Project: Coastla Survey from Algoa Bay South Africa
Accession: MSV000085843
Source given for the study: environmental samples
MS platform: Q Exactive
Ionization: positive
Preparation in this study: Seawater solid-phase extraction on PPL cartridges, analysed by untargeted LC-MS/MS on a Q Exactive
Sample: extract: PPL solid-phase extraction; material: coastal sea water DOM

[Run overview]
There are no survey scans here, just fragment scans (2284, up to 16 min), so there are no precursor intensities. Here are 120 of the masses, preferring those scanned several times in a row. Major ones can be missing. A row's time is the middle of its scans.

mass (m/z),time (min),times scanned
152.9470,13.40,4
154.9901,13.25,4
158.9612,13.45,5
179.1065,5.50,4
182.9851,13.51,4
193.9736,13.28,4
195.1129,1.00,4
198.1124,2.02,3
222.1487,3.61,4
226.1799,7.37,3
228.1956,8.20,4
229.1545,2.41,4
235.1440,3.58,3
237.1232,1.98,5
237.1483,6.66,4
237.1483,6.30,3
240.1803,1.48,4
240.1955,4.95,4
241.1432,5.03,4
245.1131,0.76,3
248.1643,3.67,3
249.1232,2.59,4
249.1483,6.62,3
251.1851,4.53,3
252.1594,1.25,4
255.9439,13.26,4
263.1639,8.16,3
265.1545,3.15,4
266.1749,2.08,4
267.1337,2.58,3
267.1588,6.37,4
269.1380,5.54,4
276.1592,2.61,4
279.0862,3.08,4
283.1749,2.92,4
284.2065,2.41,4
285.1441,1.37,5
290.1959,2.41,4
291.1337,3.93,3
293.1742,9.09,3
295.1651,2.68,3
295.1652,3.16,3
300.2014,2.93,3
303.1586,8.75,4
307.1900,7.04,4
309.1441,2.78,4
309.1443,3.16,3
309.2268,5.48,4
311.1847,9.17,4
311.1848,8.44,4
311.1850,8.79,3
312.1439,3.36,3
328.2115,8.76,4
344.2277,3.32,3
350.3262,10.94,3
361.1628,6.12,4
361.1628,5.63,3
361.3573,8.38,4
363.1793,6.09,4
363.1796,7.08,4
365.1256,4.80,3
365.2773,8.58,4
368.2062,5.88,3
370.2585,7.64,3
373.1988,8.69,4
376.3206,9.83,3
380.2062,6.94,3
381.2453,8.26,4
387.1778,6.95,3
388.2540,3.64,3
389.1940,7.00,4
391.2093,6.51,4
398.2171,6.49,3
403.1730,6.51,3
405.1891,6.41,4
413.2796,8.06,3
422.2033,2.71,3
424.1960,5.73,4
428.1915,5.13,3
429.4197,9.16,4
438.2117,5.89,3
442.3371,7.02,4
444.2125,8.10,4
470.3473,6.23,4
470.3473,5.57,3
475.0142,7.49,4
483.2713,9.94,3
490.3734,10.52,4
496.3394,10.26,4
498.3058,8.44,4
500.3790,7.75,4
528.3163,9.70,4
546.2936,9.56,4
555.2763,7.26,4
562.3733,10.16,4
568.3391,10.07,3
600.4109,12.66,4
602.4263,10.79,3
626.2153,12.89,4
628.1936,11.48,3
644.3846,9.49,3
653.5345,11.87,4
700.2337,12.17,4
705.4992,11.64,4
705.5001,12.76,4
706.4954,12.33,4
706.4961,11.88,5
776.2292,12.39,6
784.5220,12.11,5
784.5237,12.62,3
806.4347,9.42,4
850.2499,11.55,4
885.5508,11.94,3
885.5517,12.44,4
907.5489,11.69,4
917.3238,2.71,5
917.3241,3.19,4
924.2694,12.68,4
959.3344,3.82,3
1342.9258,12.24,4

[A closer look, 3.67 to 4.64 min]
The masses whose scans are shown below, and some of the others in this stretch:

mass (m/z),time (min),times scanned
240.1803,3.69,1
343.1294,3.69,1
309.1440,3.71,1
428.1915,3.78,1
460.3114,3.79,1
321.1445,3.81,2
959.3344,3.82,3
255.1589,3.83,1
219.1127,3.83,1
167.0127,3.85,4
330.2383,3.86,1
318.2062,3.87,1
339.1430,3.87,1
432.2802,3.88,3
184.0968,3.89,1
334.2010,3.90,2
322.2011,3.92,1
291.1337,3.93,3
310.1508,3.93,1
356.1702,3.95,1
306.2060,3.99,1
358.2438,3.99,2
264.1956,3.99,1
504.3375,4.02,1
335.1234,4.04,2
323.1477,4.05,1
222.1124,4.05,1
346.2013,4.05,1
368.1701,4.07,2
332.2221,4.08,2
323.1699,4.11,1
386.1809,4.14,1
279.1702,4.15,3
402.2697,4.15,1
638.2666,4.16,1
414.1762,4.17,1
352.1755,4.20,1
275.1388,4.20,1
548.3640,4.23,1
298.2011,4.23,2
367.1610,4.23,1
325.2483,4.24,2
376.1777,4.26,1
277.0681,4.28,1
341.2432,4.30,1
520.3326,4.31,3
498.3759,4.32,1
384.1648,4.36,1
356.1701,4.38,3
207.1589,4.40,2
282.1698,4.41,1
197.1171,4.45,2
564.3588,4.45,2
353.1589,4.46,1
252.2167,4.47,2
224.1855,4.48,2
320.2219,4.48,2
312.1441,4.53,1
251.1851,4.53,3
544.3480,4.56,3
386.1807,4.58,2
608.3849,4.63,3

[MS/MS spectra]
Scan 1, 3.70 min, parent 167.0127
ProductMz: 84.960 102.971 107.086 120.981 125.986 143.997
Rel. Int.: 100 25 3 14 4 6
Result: Reads as inorganic or metal-containing ion. Estimated probability 0.80.

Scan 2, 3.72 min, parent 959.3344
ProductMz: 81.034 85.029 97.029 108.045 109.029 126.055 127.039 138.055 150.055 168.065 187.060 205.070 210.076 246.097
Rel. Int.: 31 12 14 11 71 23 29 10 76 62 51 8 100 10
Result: By mass alone: 168.065 C8H10NO3+, 150.055 C8H8NO2+, 138.055 C7H8NO2+, 127.039 C6H7O3+, 126.055 C6H8NO2+, 109.029 C6H5O2+, 108.045 C6H6NO+, 97.029 C5H5O2+, 85.029 C4H5O2+, 81.034 C5H5O+.

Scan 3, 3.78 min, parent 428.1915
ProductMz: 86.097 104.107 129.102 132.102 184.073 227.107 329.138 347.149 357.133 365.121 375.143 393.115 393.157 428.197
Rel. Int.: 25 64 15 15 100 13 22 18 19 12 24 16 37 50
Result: By mass alone: 132.102 C6H14NO2+, 129.102 C6H13N2O+, 104.107 C5H14NO+, 86.097 C5H12N+. Often a marker: 104.107 (choline); isomers are possible.

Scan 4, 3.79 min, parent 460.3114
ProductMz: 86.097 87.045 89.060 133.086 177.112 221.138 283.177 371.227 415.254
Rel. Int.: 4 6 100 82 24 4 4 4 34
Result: [M+NH4]+ of C20H42O10; best candidate, uncertain: PEG-10EO, CCOCCOCCOCCOCCOCCOCCOCCOCCOCCO. Estimated probability 0.54. Class: Organooxygen compounds.
Possible structures for C20H42O10 [M+NH4]+ (probability): PEG-10EO, CCOCCOCCOCCOCCOCCOCCOCCOCCOCCO: 0.54 | something else: 0.46
Annotated peaks: 415.254 = C18H39O10+ loss of C2H7N | 221.138 = C10H21O5+ | 177.112 = C8H17O4+ | 133.086 = C6H13O3+ | 89.060 = C4H9O2+ | 87.045 = C4H7O2+

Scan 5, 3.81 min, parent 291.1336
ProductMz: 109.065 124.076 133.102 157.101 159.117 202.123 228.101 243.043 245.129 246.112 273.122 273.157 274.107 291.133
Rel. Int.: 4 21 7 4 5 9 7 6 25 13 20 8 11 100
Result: Losses from the precursor: NH3 to 274.107, CH3NO to 246.112, CH2O2 to 245.129. By mass alone: 159.117 C12H15+, 157.101 C12H13+, 133.102 C10H13+, 124.076 C7H10NO+, 109.065 C7H9O+.

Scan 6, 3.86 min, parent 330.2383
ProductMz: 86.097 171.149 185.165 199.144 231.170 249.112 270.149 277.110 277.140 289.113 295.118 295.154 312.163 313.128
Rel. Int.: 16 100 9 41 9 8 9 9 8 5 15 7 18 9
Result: [M+H]+ of C16H31N3O4; a weak lead is Ile-Val-Val, CCC(C)C(N)C(=O)NC(C(=O)NC(C(=O)O)C(C)C)C(C)C or something close to it. This scan alone may not settle the call. Estimated probability 0.51.
Possible structures for C16H31N3O4 [M+H]+ (probability): Ile-Val-Val, CCC(C)C(N)C(=O)NC(C(=O)NC(C(=O)O)C(C)C)C(C)C: 0.14 | Leu-Val-Val, CC(C)CC(N)C(=O)NC(C(=O)NC(C(=O)O)C(C)C)C(C)C: 0.08 | something else: 0.78
Annotated peaks: 231.170 = C11H23N2O3+ loss of C5H9NO | 199.144 = C10H19N2O2+ loss of C6H13NO2 | 185.165 = C10H21N2O+ loss of C6H11NO3 | 171.149 = C9H19N2O+ loss of C7H13NO3 | 86.097 = C5H12N+

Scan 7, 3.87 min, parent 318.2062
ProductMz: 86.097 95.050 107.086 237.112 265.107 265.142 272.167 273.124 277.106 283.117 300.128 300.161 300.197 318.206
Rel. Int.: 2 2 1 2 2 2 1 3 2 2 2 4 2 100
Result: Tentative composition C19H28NO3+. Estimated probability 0.87.
Annotated peaks: 318.206 = C19H28NO3+ (precursor) | 300.197 = C19H26NO2+ loss of H2O | 107.086 = C8H11+ | 95.050 = C6H7O+ | 86.097 = C5H12N+

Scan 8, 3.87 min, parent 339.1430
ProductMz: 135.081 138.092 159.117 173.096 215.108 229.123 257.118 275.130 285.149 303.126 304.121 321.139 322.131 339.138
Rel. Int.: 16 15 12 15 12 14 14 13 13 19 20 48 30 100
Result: By mass alone: 173.096 C12H13O+, 159.117 C12H15+, 138.092 C8H12NO+, 135.081 C9H11O+.

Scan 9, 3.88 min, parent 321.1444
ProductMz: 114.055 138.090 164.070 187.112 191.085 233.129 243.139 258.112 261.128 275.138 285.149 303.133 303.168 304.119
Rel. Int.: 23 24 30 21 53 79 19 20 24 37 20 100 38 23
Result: Losses from the precursor: NH3 to 304.119. By mass alone: 114.055 C5H8NO2+.

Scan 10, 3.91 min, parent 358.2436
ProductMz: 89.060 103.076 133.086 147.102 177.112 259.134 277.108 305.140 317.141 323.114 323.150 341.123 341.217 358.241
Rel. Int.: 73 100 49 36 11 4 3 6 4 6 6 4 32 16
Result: Likely COCCOCCOCCOCCOCCOCCOCCO (C15H32O8, [M+NH4]+). Estimated probability 0.74. Class: Organooxygen compounds.
Possible structures for C15H32O8 [M+NH4]+ (probability): COCCOCCOCCOCCOCCOCCOCCO: 0.74 | something else: 0.26
Annotated peaks: 358.241 = C15H36NO8+ (precursor) | 341.217 = C15H33O8+ loss of NH3 | 177.112 = C8H17O4+ | 147.102 = C7H15O3+ | 133.086 = C6H13O3+ | 103.076 = C5H11O2+ | 89.060 = C4H9O2+

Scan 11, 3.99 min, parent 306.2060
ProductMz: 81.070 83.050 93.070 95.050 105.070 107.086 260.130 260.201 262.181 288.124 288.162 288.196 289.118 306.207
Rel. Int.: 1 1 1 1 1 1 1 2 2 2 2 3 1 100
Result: The ion is C18H28NO3+. Estimated probability 0.99.
Annotated peaks: 306.207 = C18H28NO3+ (precursor) | 288.196 = C18H26NO2+ loss of H2O | 262.181 = C16H24NO2+ loss of C2H4O | 260.201 = C17H26NO+ loss of CH2O2 | 107.086 = C8H11+ loss of C10H17NO3 | 105.070 = C8H9+ | 95.050 = C6H7O+ | 93.070 = C7H9+ | 83.050 = C5H7O+ | 81.070 = C6H9+

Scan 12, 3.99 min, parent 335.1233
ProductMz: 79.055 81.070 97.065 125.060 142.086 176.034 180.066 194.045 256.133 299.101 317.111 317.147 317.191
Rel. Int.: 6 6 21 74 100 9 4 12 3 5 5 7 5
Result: Tentative composition C16H19N2O6+. Estimated probability 0.80.
Annotated peaks: 194.045 = C9H8NO4+ loss of C7H11NO2 | 176.034 = C9H6NO3+ loss of C7H13NO3 | 142.086 = C7H12NO2+ loss of C9H7NO4 | 125.060 = C7H9O2+ | 97.065 = C6H9O+ | 81.070 = C6H9+ | 79.055 = C6H7+

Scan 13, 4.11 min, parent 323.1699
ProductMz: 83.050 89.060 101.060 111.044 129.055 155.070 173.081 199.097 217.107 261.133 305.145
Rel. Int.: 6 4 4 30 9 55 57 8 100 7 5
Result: The ion is C14H27O8+. Estimated probability 0.98. Class: Fatty Acyls.
Annotated peaks: 261.133 = C12H21O6+ loss of C2H6O2 | 217.107 = C10H17O5+ loss of C4H10O3 | 173.081 = C8H13O4+ loss of C6H14O4 | 155.070 = C8H11O3+ | 129.055 = C6H9O3+ loss of C8H18O5 | 111.044 = C6H7O2+ | 101.060 = C5H9O2+ | 89.060 = C4H9O2+ | 83.050 = C5H7O+

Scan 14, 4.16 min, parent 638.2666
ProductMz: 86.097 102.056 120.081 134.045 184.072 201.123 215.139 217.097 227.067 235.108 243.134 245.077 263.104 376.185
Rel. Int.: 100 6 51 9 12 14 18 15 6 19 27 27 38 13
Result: Tentative composition C28H40N5O12+. Estimated probability 0.60.
Possible structures for C28H39N5O12 [M+H]+ (probability): CCC(C)C(NC(=O)C(CC(=O)O)NC(=O)C(N)Cc1ccccc1)C(=O)NC(CCC(=O)O)C(=O)NC(CC(=O)O)C(=O)O (in silico): 0.11 | something else: 0.89
Annotated peaks: 376.185 = C16H28N2O8+• | 263.104 = C13H15N2O4+ | 245.077 = C9H13N2O6+ | 243.134 = C11H19N2O4+ | 235.108 = C12H15N2O3+ | 227.067 = C9H11N2O5+ | 217.097 = C12H13N2O2+ | 215.139 = C10H19N2O3+ | 201.123 = C9H17N2O3+ | 134.045 = C4H8NO4+ | 120.081 = C8H10N+ | 102.056 = C4H8NO2+ | 86.097 = C5H12N+

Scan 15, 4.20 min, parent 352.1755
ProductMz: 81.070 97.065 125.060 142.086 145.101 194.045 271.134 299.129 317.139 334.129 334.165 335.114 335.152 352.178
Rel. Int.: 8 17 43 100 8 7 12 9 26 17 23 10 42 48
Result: Tentative composition C18H26NO6+. Estimated probability 0.84.
Annotated peaks: 352.178 = C18H26NO6+ (precursor) | 334.165 = C18H24NO5+ loss of H2O | 317.139 = C18H21O5+ loss of H2O + NH3 | 299.129 = C18H19O4+ loss of 2 H2O + NH3 | 271.134 = C17H19O3+ | 194.045 = C9H8NO4+ loss of C9H18O2 | 145.101 = C11H13+ | 142.086 = C7H12NO2+ | 125.060 = C7H9O2+ | 97.065 = C6H9O+ | 81.070 = C6H9+

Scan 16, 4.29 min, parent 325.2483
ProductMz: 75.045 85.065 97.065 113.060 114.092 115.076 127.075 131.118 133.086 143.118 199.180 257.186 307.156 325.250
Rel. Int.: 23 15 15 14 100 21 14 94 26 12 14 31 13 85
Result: The ion is C18H33N2O3+. Estimated probability 1.00.
Annotated peaks: 325.250 = C18H33N2O3+ (precursor) | 257.186 = C13H25N2O3+ loss of C5H8 | 199.180 = C11H23N2O+ loss of C7H10O2 | 143.118 = C7H15N2O+ loss of C11H18O2 | 131.118 = C6H15N2O+ loss of C12H18O2 | 127.075 = C7H11O2+ loss of C11H22N2O | 115.076 = C6H11O2+ | 114.092 = C6H12NO+ | 113.060 = C6H9O2+ | 97.065 = C6H9O+ | 85.065 = C5H9O+ | 75.045 = C3H7O2+

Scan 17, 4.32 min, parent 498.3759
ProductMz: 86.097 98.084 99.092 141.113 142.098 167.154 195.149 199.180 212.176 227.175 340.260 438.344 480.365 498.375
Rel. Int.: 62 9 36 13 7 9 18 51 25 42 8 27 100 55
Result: By mass alone: 142.098 C6H12N3O+, 99.092 C5H11N2+, 86.097 C5H12N+.

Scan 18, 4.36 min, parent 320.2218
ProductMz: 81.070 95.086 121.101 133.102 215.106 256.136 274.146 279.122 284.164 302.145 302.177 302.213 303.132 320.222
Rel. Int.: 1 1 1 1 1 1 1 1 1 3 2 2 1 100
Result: Tentative composition C19H30NO3+. Estimated probability 0.87.
Possible structures (probability): formestane, CC12CCC3C(CCC4=C(O)C(=O)CCC43C)C1CCC2=O as [M+NH4]+: 0.07 | CC12CCC3C(CCN4C(=O)CC(O)CCC34C)C1CCC2=O as [M+H]+: 0.04 | 19-hydroxyandrost-4-ene-3,17-dione, CC12CCC3C(CCC4=CC(=O)CCC43CO)C1CCC2=O as [M+NH4]+: 0.04 | something else: 0.85
Annotated peaks: 320.222 = C19H30NO3+ (precursor) | 302.213 = C19H28NO2+ loss of H2O | 133.102 = C10H13+ loss of C9H17NO3 | 121.101 = C9H13+ loss of C10H17NO3 | 95.086 = C7H11+ | 81.070 = C6H9+

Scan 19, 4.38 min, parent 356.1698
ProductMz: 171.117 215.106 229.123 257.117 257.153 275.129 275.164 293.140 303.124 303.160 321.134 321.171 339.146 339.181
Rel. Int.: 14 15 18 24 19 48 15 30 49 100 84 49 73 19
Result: Likely formula C17H22O7 ([M+NH4]+, ion C17H26NO7+). Estimated probability 0.96.
Annotated peaks: 321.134 = C17H21O6+ loss of H2O + NH3 | 303.124 = C17H19O5+ loss of 2 H2O + NH3 | 275.129 = C16H19O4+ | 257.117 = C16H17O3+ | 229.123 = C15H17O2+ | 215.106 = C14H15O2+ | 171.117 = C13H15+ loss of C4H11NO7

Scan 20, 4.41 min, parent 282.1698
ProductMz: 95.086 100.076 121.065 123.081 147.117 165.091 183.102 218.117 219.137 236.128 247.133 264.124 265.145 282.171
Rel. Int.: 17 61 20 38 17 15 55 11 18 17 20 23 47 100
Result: The ion is C15H24NO4+. Estimated probability 1.00.
Annotated peaks: 282.171 = C15H24NO4+ (precursor) | 265.145 = C15H21O4+ loss of NH3 | 247.133 = C15H19O3+ loss of H2O + NH3 | 236.128 = C13H18NO3+ loss of C2H6O | 219.137 = C14H19O2+ loss of CH5NO2 | 183.102 = C10H15O3+ loss of C5H9NO | 165.091 = C10H13O2+ loss of C5H11NO2 | 147.117 = C11H15+ loss of C4H9NO4 | 123.081 = C8H11O+ loss of C7H13NO3 | 121.065 = C8H9O+ loss of C7H15NO3 | 100.076 = C5H10NO+ loss of C10H14O3 | 95.086 = C7H11+ loss of C8H13NO4

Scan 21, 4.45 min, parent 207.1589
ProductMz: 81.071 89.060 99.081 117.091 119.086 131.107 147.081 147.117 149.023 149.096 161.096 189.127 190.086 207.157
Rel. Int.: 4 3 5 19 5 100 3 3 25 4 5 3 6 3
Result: Likely formula C10H22O4 ([M+H]+, ion C10H23O4+). Estimated probability 0.91. Class: Organooxygen compounds.
Annotated peaks: 131.107 = C7H15O2+ loss of C3H8O2 | 119.086 = C9H11+ | 117.091 = C6H13O2+ loss of C4H10O2 | 99.081 = C6H11O+ | 81.071 = C6H9+

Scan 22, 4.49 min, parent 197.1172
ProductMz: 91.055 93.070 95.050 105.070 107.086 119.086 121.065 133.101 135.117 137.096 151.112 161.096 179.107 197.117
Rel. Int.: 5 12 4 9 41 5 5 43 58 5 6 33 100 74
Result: Loliolide, C11H16O3, [M+H]+, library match (level 2). SMILES CC1(C)CC(O)CC2(C)OC(=O)C=C12. Belongs to Benzofurans.
Annotated peaks: 197.117 = C11H17O3+ (precursor) | 179.107 = C11H15O2+ loss of H2O | 161.096 = C11H13O+ loss of 2 H2O | 151.112 = C10H15O+ loss of CH2O2 | 137.096 = C9H13O+ loss of C2H4O2 | 135.117 = C10H15+ loss of CH2O3 | 133.101 = C10H13+ loss of CH2O2 + H2O | 121.065 = C8H9O+ loss of C3H8O2 | 119.086 = C9H11+ loss of C2H6O3 | 107.086 = C8H11+ loss of C3H6O3 | 105.070 = C8H9+ loss of C3H8O3 | 95.050 = C6H7O+ loss of C5H10O2 | 93.070 = C7H9+ loss of C4H8O3 | 91.055 = C7H7+ loss of C4H10O3

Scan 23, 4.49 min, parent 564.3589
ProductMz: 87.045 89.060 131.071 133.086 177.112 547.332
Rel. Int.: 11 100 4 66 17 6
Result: dodecaethylene glycol, C24H50O13, [M+NH4]+, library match (level 2). SMILES OCCOCCOCCOCCOCCOCCOCCOCCOCCOCCOCCOCCO. Compound class: Organooxygen compounds.
Annotated peaks: 177.112 = C8H17O4+ | 133.086 = C6H13O3+ | 131.071 = C6H11O3+ | 89.060 = C4H9O2+ | 87.045 = C4H7O2+

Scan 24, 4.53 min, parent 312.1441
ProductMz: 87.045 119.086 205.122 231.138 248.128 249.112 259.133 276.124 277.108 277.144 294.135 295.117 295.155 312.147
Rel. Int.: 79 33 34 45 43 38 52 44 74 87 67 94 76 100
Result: Losses from the precursor: NH3 to 295.117, H2O to 294.135, H2O + NH3 to 277.108, 2 H2O to 276.124. By mass alone: 119.086 C9H11+, 87.045 C4H7O2+.

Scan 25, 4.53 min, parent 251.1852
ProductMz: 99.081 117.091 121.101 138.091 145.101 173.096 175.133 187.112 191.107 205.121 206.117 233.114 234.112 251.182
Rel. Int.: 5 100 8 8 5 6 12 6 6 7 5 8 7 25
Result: Likely formula C12H26O5 ([M+H]+, ion C12H27O5+). Estimated probability 0.98. Class: Organooxygen compounds.
Annotated peaks: 175.133 = C9H19O3+ loss of C3H8O2 | 121.101 = C9H13+ | 117.091 = C6H13O2+ loss of C6H14O3 | 99.081 = C6H11O+

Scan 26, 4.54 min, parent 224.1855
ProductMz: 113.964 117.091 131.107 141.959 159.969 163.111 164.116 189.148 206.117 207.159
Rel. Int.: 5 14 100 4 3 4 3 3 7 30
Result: Elutes with scan 21, and together they fit one molecule, C10H22O4, as [M+H]+ there and [M+NH4]+ here. So this ion is probably C10H26NO4+.
Possible structures for C10H22O4 [M+NH4]+ (probability): COCC(C)OCC(C)OCC(C)O: 0.08 | 3-[3-(3-methoxypropoxy)propoxy]propan-1-ol, COCCCOCCCOCCCO: 0.07 | 1-[1-(2-methoxypropoxy)propan-2-yloxy]propan-2-ol, COC(C)COCC(C)OCC(C)O: 0.07 | 1-[2-(2-methoxypropoxy)propoxy]propan-2-ol, COC(C)COC(C)COCC(C)O: 0.03 | something else: 0.75
Annotated peaks: 207.159 = C10H23O4+ loss of NH3 | 131.107 = C7H15O2+ | 117.091 = C6H13O2+

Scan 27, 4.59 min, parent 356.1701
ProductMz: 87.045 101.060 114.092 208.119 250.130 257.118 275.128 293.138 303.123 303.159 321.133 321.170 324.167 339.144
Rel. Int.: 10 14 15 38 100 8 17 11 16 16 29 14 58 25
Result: The ion is C17H26NO7+. Estimated probability 0.97.
Annotated peaks: 339.144 = C17H23O7+ loss of NH3 | 321.133 = C17H21O6+ loss of H2O + NH3 | 303.123 = C17H19O5+ loss of 2 H2O + NH3 | 275.128 = C16H19O4+ | 257.118 = C16H17O3+ | 250.130 = C10H20NO6+ loss of C7H6O | 208.119 = C8H18NO5+ loss of C9H8O2 | 101.060 = C5H9O2+ | 87.045 = C4H7O2+

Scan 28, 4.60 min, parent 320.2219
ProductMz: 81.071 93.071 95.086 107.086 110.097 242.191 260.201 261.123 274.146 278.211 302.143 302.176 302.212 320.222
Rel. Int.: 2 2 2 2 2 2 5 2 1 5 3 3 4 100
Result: Likely formula C19H29NO3 ([M+H]+, ion C19H30NO3+). Estimated probability 0.72.
Possible structures for C19H29NO3 [M+H]+ (probability): CC1CC2CN3C(CCC4(C)C5(C)CCCC34OC(=O)C5)(C1)O2: 0.19 | CC(=O)OC1CCC2C3CCC4CC(=O)CCN4C3CCC12C: 0.03 | CC(=O)OC1CC(C)CC2CC(=O)C34CCCN(CCCC213)C4 (in silico): 0.03 | something else: 0.75
Annotated peaks: 320.222 = C19H30NO3+ (precursor) | 302.212 = C19H28NO2+ loss of H2O | 278.211 = C17H28NO2+ loss of C2H2O | 260.201 = C17H26NO+ loss of C2H4O2 | 242.191 = C17H24N+ loss of C2H6O3 | 110.097 = C7H12N+ | 107.086 = C8H11+ | 95.086 = C7H11+ | 93.071 = C7H9+ | 81.071 = C6H9+

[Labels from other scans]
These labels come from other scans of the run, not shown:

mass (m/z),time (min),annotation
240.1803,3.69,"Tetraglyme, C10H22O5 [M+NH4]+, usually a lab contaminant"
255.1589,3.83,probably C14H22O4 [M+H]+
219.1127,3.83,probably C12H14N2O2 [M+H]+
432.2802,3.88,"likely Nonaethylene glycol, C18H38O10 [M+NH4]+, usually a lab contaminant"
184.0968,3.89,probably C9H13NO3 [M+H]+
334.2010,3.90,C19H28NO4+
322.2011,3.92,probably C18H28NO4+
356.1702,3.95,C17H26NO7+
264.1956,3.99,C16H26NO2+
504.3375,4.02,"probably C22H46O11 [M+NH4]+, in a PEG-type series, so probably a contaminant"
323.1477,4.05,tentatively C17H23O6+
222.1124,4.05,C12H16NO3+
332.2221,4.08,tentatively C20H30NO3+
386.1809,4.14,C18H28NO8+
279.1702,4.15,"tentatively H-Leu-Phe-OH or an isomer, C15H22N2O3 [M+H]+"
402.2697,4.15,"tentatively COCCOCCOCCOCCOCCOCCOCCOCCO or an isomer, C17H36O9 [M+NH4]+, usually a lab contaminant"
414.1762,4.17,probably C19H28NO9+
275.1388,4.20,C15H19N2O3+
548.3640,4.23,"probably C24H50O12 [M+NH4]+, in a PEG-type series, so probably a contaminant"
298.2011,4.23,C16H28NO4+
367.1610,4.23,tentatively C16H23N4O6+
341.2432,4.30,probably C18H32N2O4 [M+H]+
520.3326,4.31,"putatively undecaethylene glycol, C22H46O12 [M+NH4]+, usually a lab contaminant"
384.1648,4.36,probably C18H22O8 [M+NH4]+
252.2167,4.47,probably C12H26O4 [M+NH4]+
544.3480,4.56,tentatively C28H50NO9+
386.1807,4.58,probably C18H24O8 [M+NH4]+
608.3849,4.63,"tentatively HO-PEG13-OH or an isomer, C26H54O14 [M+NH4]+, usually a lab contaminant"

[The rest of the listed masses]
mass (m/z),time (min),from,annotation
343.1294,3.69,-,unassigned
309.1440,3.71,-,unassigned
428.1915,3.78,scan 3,unassigned
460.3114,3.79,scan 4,"tentatively PEG-10EO, C20H42O10 [M+NH4]+, usually a lab contaminant"
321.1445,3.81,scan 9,unassigned
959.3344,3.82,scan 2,unassigned
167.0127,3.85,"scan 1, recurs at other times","probably an inorganic or metal-containing ion (perhaps background, or a peak's tail)"
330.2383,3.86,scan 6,"tentatively Ile-Val-Val or an isomer, C16H31N3O4 [M+H]+"
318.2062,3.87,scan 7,tentatively C19H28NO3+
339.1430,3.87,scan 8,unassigned
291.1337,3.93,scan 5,unassigned
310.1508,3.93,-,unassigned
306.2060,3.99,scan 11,C18H28NO3+
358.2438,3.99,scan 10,"likely COCCOCCOCCOCCOCCOCCOCCO, C15H32O8 [M+NH4]+, usually a lab contaminant"
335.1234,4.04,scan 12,tentatively C16H19N2O6+
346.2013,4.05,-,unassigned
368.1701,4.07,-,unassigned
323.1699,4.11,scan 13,C14H27O8+
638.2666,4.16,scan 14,tentatively C28H40N5O12+
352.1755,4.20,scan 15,tentatively C18H26NO6+
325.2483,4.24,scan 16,C18H33N2O3+
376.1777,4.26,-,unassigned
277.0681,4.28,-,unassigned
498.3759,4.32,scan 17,unassigned
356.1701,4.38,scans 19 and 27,probably C17H22O7 [M+NH4]+
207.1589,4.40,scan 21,probably C10H22O4 [M+H]+
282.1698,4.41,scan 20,C15H24NO4+
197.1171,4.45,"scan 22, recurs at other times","putatively Loliolide, C11H16O3 [M+H]+ (perhaps background, or a peak's tail)"
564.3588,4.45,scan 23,"putatively dodecaethylene glycol, C24H50O13 [M+NH4]+, usually a lab contaminant"
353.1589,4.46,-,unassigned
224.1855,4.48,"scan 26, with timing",probably [M+NH4]+ of the molecule that gives 207.1589 (C10H22O4)
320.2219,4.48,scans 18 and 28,probably C19H29NO3 [M+H]+
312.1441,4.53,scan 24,unassigned
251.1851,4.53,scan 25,probably C12H26O5 [M+H]+

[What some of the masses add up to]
- At 4.40 min, 2 masses probably come from one molecule, C10H22O4: 207.1589 [M+H]+ and 224.1855 [M+NH4]+.